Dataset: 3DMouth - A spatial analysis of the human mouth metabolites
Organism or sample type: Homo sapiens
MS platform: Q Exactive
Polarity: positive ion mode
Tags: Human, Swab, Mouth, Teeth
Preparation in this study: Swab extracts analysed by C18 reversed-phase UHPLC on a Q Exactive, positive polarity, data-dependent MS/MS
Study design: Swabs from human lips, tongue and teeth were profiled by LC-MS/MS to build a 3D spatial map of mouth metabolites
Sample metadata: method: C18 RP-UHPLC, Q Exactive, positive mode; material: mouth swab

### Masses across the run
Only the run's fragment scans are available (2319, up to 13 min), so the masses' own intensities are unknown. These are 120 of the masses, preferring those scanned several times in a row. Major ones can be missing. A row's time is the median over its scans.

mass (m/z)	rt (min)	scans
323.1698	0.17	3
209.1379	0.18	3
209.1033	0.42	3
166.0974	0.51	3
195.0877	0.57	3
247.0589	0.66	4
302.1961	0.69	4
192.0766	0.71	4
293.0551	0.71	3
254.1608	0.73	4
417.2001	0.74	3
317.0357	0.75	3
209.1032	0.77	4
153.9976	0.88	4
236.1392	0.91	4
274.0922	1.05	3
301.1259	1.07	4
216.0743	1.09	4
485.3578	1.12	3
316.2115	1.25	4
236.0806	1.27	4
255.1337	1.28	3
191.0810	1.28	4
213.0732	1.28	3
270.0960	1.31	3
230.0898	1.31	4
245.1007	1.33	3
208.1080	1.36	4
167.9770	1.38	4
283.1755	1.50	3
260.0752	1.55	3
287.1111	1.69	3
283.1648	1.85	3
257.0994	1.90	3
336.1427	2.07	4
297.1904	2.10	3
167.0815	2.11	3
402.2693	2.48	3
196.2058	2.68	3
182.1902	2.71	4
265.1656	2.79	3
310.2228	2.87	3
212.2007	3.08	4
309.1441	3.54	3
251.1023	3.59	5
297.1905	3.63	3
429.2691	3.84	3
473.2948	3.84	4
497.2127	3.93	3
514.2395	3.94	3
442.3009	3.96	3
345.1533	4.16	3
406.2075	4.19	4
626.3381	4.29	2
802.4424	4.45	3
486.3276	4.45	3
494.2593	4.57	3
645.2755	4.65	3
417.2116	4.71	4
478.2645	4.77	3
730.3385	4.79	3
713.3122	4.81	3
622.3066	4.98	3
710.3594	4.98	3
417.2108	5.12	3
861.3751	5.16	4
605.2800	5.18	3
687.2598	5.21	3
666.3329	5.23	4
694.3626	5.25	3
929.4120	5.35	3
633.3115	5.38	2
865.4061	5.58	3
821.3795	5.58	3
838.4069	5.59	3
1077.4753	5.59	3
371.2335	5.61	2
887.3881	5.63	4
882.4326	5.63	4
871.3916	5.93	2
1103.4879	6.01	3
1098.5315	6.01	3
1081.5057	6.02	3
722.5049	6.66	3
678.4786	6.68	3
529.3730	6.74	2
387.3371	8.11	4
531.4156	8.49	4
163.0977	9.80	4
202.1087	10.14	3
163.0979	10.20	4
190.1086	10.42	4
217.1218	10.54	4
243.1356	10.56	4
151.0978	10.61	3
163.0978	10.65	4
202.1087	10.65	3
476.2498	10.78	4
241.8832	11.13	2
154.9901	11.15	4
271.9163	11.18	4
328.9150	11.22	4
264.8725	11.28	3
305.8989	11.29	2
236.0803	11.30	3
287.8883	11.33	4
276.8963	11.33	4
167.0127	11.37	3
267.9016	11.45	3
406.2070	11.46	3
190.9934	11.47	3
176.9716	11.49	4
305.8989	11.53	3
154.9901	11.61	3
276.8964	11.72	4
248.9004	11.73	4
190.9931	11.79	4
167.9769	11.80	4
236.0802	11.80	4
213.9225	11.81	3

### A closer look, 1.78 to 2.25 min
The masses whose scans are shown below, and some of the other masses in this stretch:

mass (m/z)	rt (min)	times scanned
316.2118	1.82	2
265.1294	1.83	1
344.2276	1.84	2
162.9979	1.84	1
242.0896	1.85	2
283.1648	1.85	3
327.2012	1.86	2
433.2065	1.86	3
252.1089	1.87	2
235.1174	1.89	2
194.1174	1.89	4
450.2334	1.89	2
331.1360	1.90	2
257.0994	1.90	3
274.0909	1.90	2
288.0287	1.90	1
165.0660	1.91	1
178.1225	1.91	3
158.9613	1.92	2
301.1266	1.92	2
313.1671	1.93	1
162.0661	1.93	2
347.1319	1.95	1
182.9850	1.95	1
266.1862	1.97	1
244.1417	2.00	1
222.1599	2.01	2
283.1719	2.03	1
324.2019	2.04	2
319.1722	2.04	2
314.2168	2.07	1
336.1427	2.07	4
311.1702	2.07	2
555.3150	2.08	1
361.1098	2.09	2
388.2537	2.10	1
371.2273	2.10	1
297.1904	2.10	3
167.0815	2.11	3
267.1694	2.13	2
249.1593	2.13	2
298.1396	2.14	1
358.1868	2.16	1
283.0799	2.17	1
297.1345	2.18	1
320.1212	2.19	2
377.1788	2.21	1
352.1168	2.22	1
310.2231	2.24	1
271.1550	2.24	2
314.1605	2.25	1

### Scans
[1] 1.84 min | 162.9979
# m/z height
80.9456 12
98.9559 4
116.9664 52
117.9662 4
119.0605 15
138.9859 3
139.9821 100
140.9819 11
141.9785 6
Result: Reads as inorganic or metal-containing ion. Confidence 0.80.

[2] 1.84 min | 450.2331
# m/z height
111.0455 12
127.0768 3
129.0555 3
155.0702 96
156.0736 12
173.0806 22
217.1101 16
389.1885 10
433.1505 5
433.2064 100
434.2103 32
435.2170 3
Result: [M+NH4]+ of C20H32O10, probably 1,4,7,14,17,20-hexaoxacyclohexacosane-8,13,21,26-tetrone, O=C1CCCCC(=O)OCCOCCOC(=O)CCCCC(=O)OCCOCCO1. Confidence 0.73.
Annotated peaks:
173.0806 = C8H13O4+
217.1101 = C13H15NO2+•
433.2064 = C20H33O10+
Candidates for C20H32O10 [M+NH4]+, with the chance of each:
1,4,7,14,17,20-hexaoxacyclohexacosane-8,13,21,26-tetrone, O=C1CCCCC(=O)OCCOCCOC(=O)CCCCC(=O)OCCOCCO1: 73%
not listed: 27%

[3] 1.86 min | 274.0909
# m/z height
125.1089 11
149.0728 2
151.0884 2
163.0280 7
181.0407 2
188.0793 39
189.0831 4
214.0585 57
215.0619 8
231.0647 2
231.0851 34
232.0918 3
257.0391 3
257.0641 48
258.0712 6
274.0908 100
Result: Ion formula probably C10H13N5NaO3+. Confidence 0.59.
Annotated peaks:
214.0585 = C9H9N3NaO2+
231.0851 = C9H12N4NaO2+
257.0641 = C10H10N4NaO3+
274.0908 = precursor

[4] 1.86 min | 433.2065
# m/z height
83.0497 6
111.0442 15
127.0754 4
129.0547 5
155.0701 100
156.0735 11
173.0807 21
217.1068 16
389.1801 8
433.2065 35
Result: Tentatively 1,4,7,14,17,20-hexaoxacyclohexacosane-8,13,21,26-tetrone, O=C1CCCCC(=O)OCCOCCOC(=O)CCCCC(=O)OCCOCCO1 (C20H32O10, [M+H]+). Confidence 0.67.
Annotated peaks:
83.0497 = C5H7O+
111.0442 = C6H7O2+
127.0754 = C7H11O2+
129.0547 = C6H9O3+
173.0807 = C8H13O4+
217.1068 = C10H17O5+
389.1801 = C18H29O9+
433.2065 = precursor
Candidates for C20H32O10 [M+H]+, with the chance of each:
1,4,7,14,17,20-hexaoxacyclohexacosane-8,13,21,26-tetrone, O=C1CCCCC(=O)OCCOCCOC(=O)CCCCC(=O)OCCOCCO1: 67%
not listed: 33%

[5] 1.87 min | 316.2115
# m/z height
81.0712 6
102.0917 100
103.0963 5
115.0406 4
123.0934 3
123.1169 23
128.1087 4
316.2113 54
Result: C16H30NO5+; most likely C16H29NO5 as [M+H]+. No structure assigned. This scan alone may not settle the call. Confidence 0.85.
Annotated peaks:
102.0917 = C5H12NO+
123.1169 = C9H15+
316.2113 = precursor
Candidates for C16H29NO5 [M+H]+, with the chance of each:
COC(=O)CCC(=O)OCCN1C(C)(C)CC(O)CC1(C)C: 20%
C=C(CC(=O)OC)OOCCN1C(C)(C)CC(O)CC1(C)C: 7%
not listed: 73%

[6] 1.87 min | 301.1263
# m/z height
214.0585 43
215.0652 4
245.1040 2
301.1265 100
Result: Ion formula probably C13H18N4NaO3+. This ion alone may not settle the call. Confidence 0.77.
Annotated peaks:
214.0585 = C9H9N3NaO2+
245.1040 = C12H13N4O2+
301.1265 = precursor

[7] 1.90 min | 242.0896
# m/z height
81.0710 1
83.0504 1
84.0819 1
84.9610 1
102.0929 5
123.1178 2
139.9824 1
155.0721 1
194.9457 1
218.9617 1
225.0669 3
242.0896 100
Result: Composition C11H13N3NaO2+; not identified further. This ion alone may not settle the call.

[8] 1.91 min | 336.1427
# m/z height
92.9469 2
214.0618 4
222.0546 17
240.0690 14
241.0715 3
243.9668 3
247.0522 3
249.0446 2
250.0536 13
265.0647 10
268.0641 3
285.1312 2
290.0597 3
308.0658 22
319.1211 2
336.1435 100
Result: Ion formula probably C16H19N5NaO2+. This scan alone may not settle the call.

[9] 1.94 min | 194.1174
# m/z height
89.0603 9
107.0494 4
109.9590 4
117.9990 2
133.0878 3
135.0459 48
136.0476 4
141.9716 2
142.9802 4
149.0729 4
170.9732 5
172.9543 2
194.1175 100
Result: Composition C11H16NO2+; not identified further. This scan alone may not settle the call.

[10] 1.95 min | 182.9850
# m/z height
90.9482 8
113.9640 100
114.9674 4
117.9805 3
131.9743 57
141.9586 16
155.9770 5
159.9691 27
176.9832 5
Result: Reads as inorganic or metal-containing ion. Confidence 0.80.

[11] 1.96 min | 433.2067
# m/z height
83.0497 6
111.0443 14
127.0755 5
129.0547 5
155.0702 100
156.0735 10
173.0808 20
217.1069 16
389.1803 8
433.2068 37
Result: Tentatively 1,4,7,14,17,20-hexaoxacyclohexacosane-8,13,21,26-tetrone, O=C1CCCCC(=O)OCCOCCOC(=O)CCCCC(=O)OCCOCCO1 (C20H32O10, [M+H]+). Confidence 0.67.
Annotated peaks:
83.0497 = C5H7O+
111.0443 = C6H7O2+
127.0755 = C7H11O2+
129.0547 = C6H9O3+
173.0808 = C8H13O4+
217.1069 = C10H17O5+
389.1803 = C18H29O9+
433.2068 = precursor
Candidates for C20H32O10 [M+H]+, with the chance of each:
1,4,7,14,17,20-hexaoxacyclohexacosane-8,13,21,26-tetrone, O=C1CCCCC(=O)OCCOCCOC(=O)CCCCC(=O)OCCOCCO1: 67%
not listed: 33%

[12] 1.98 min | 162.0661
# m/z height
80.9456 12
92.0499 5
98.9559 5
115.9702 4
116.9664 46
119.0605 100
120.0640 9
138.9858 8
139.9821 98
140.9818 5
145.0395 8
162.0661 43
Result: C8H8N3O+; most likely C8H7N3O as [M+H]+. No structure assigned. Some main peaks are unassigned, so the spectrum may be mixed.

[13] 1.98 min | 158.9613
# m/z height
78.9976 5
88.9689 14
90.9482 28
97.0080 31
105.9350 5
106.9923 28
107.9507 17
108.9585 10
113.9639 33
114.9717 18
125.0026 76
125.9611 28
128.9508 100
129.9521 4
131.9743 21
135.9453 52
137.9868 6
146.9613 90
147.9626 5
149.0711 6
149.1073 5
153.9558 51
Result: Reads as salt cluster ion. Confidence 0.80.

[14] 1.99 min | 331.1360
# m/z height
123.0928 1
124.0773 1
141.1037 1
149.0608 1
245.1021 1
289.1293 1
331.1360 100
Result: Composition C13H24NaO8+; not identified further. This ion alone may not settle the call.

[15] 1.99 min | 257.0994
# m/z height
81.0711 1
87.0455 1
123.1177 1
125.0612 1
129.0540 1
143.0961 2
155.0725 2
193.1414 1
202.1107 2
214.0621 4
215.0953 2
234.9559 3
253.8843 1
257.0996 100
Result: Composition C10H18NaO6+; not identified further. This ion alone may not settle the call.

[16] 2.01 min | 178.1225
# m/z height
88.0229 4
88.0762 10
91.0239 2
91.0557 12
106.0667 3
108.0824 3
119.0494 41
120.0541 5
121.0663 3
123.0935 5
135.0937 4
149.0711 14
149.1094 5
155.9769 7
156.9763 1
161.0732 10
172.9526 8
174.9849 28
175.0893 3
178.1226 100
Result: Composition C11H16NO+; not identified further.

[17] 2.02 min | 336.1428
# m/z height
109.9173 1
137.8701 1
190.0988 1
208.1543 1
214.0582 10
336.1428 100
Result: Ion formula probably C16H19N5NaO2+. This scan alone may not settle the call. Confidence 0.70.
Annotated peaks:
190.0988 = C10H12N3O+
214.0582 = C9H9N3NaO2+
336.1428 = precursor

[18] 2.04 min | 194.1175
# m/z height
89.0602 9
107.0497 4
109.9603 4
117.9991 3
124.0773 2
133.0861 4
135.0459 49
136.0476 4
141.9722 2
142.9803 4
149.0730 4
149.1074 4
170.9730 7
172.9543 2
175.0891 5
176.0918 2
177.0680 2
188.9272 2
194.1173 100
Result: Composition C11H16NO2+; not identified further. This scan alone may not settle the call.

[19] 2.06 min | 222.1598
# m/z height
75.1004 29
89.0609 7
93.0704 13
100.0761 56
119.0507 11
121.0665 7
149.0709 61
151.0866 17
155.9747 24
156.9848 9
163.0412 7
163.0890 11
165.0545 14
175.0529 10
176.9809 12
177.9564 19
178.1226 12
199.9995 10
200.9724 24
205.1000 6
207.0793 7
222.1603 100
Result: C12H20N3O+; most likely C12H19N3O as [M+H]+. No structure assigned.

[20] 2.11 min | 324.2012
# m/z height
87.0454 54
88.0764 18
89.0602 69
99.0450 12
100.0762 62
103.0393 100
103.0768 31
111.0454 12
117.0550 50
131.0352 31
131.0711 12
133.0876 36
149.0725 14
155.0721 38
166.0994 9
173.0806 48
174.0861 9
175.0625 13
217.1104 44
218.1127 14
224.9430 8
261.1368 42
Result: Composition C14H30NO7+; not identified further. This scan alone may not settle the call. Confidence 0.96.
Annotated peaks:
89.0602 = C4H9O2+
99.0450 = C5H7O2+
103.0393 = C4H7O3+
117.0550 = C5H9O3+
131.0352 = C5H7O4+
131.0711 = C6H11O3+
173.0806 = C8H13O4+

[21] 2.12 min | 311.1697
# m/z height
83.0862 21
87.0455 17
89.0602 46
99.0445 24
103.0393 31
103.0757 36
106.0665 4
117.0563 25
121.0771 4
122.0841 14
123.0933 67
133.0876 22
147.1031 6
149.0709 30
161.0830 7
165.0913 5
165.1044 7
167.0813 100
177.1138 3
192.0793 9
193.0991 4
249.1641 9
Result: Ion formula probably C13H27O8+. Some main peaks are unassigned, so the spectrum may be mixed.

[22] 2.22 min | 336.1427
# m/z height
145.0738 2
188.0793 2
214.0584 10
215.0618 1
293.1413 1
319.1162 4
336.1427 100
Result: C16H19N5NaO2+; most likely C16H19N5O2 as [M+Na]+. No structure assigned. Confidence 0.87.
Annotated peaks:
145.0738 = C7H10N2Na+
188.0793 = C8H11N3NaO+
214.0584 = C9H9N3NaO2+
319.1162 = C16H16N4NaO2+
336.1427 = precursor

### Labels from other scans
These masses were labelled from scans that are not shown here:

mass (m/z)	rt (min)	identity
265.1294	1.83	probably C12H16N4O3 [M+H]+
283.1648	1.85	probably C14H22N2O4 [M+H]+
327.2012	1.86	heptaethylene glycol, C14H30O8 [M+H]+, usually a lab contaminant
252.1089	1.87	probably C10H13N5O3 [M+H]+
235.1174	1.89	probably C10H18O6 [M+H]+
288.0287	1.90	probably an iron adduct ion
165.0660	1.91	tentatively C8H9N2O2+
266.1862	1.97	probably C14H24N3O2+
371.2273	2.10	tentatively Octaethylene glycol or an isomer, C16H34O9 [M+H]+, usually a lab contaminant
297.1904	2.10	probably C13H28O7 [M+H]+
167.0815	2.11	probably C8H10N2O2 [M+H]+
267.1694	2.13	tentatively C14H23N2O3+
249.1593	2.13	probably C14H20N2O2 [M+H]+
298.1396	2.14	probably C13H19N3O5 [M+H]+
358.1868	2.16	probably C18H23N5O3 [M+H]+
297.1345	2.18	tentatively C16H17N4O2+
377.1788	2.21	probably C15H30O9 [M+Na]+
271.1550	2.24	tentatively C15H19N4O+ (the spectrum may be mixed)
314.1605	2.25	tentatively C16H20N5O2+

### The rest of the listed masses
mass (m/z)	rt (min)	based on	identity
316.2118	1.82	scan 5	probably C16H29NO5 [M+H]+
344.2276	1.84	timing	probably [M+NH4]+ of the molecule that gives 327.2012 (heptaethylene glycol), usually a lab contaminant
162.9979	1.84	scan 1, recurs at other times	probably an inorganic or metal-containing ion (perhaps background, or a peak's tail)
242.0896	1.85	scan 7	probably C11H13N3NaO2+
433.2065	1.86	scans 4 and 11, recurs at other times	tentatively 1,4,7,14,17,20-hexaoxacyclohexacosane-8,13,21,26-tetrone, C20H32O10 [M+H]+, usually a lab contaminant (perhaps background, or a peak's tail)
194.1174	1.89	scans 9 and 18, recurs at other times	probably C11H16NO2+ (perhaps background, or a peak's tail)
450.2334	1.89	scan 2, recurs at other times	likely 1,4,7,14,17,20-hexaoxacyclohexacosane-8,13,21,26-tetrone, C20H32O10 [M+NH4]+, usually a lab contaminant (perhaps background, or a peak's tail)
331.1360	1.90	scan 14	probably C13H24NaO8+
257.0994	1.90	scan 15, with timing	probably [M+Na]+ of the molecule that gives 235.1174 (C10H18O6)
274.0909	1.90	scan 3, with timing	probably [M+Na]+ of the molecule that gives 252.1089 (C10H13N5O3)
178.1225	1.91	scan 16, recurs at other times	probably C11H16NO+ (perhaps background, or a peak's tail)
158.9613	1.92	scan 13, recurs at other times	probably a salt cluster ion (perhaps background, or a peak's tail)
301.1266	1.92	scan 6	tentatively C13H18N4NaO3+
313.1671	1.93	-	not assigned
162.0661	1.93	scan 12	probably C8H7N3O [M+H]+ (the spectrum may be mixed)
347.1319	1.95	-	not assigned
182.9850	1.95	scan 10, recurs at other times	probably an inorganic or metal-containing ion (perhaps background, or a peak's tail)
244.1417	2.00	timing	probably [M+Na]+ of the molecule that gives 222.1599 (C12H19N3O)
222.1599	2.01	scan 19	probably C12H19N3O [M+H]+
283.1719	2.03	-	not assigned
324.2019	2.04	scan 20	probably C14H30NO7+
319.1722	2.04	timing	probably [M+Na]+ of the molecule that gives 297.1904 (C13H28O7)
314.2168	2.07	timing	probably [M+NH4]+ of the molecule that gives 297.1904 (C13H28O7)
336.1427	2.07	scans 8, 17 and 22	probably C16H19N5O2 [M+Na]+
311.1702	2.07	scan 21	tentatively C13H27O8+ (the spectrum may be mixed)
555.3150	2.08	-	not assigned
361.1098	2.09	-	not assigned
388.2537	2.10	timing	probably [M+NH4]+ of the molecule that gives 371.2273 (tentatively Octaethylene glycol or an isomer), usually a lab contaminant
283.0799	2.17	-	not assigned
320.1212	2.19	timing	probably [M+Na]+ of the molecule that gives 298.1396 (C13H19N3O5)
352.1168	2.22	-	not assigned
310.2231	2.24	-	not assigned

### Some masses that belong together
- At 1.86 min, 2 masses probably come from one molecule, heptaethylene glycol (C14H30O8), usually a lab contaminant: 327.2012 [M+H]+ and 344.2276 [M+NH4]+.
- At 1.87 min, 2 masses probably come from one molecule, C10H13N5O3: 252.1089 [M+H]+ and 274.0909 [M+Na]+.
- At 1.89 min, 2 masses probably come from one molecule, C10H18O6: 235.1174 [M+H]+ and 257.0994 [M+Na]+.
- At 2.01 min, 2 masses probably come from one molecule, C12H19N3O: 222.1599 [M+H]+ and 244.1417 [M+Na]+.
- At 2.10 min, 2 masses probably come from one molecule, tentatively Octaethylene glycol or an isomer (C16H34O9), usually a lab contaminant: 371.2273 [M+H]+ and 388.2537 [M+NH4]+.
- At 2.10 min, 3 masses probably come from one molecule, C13H28O7: 297.1904 [M+H]+, 319.1722 [M+Na]+ and 314.2168 [M+NH4]+.
- At 2.14 min, 2 masses probably come from one molecule, C13H19N3O5: 298.1396 [M+H]+ and 320.1212 [M+Na]+.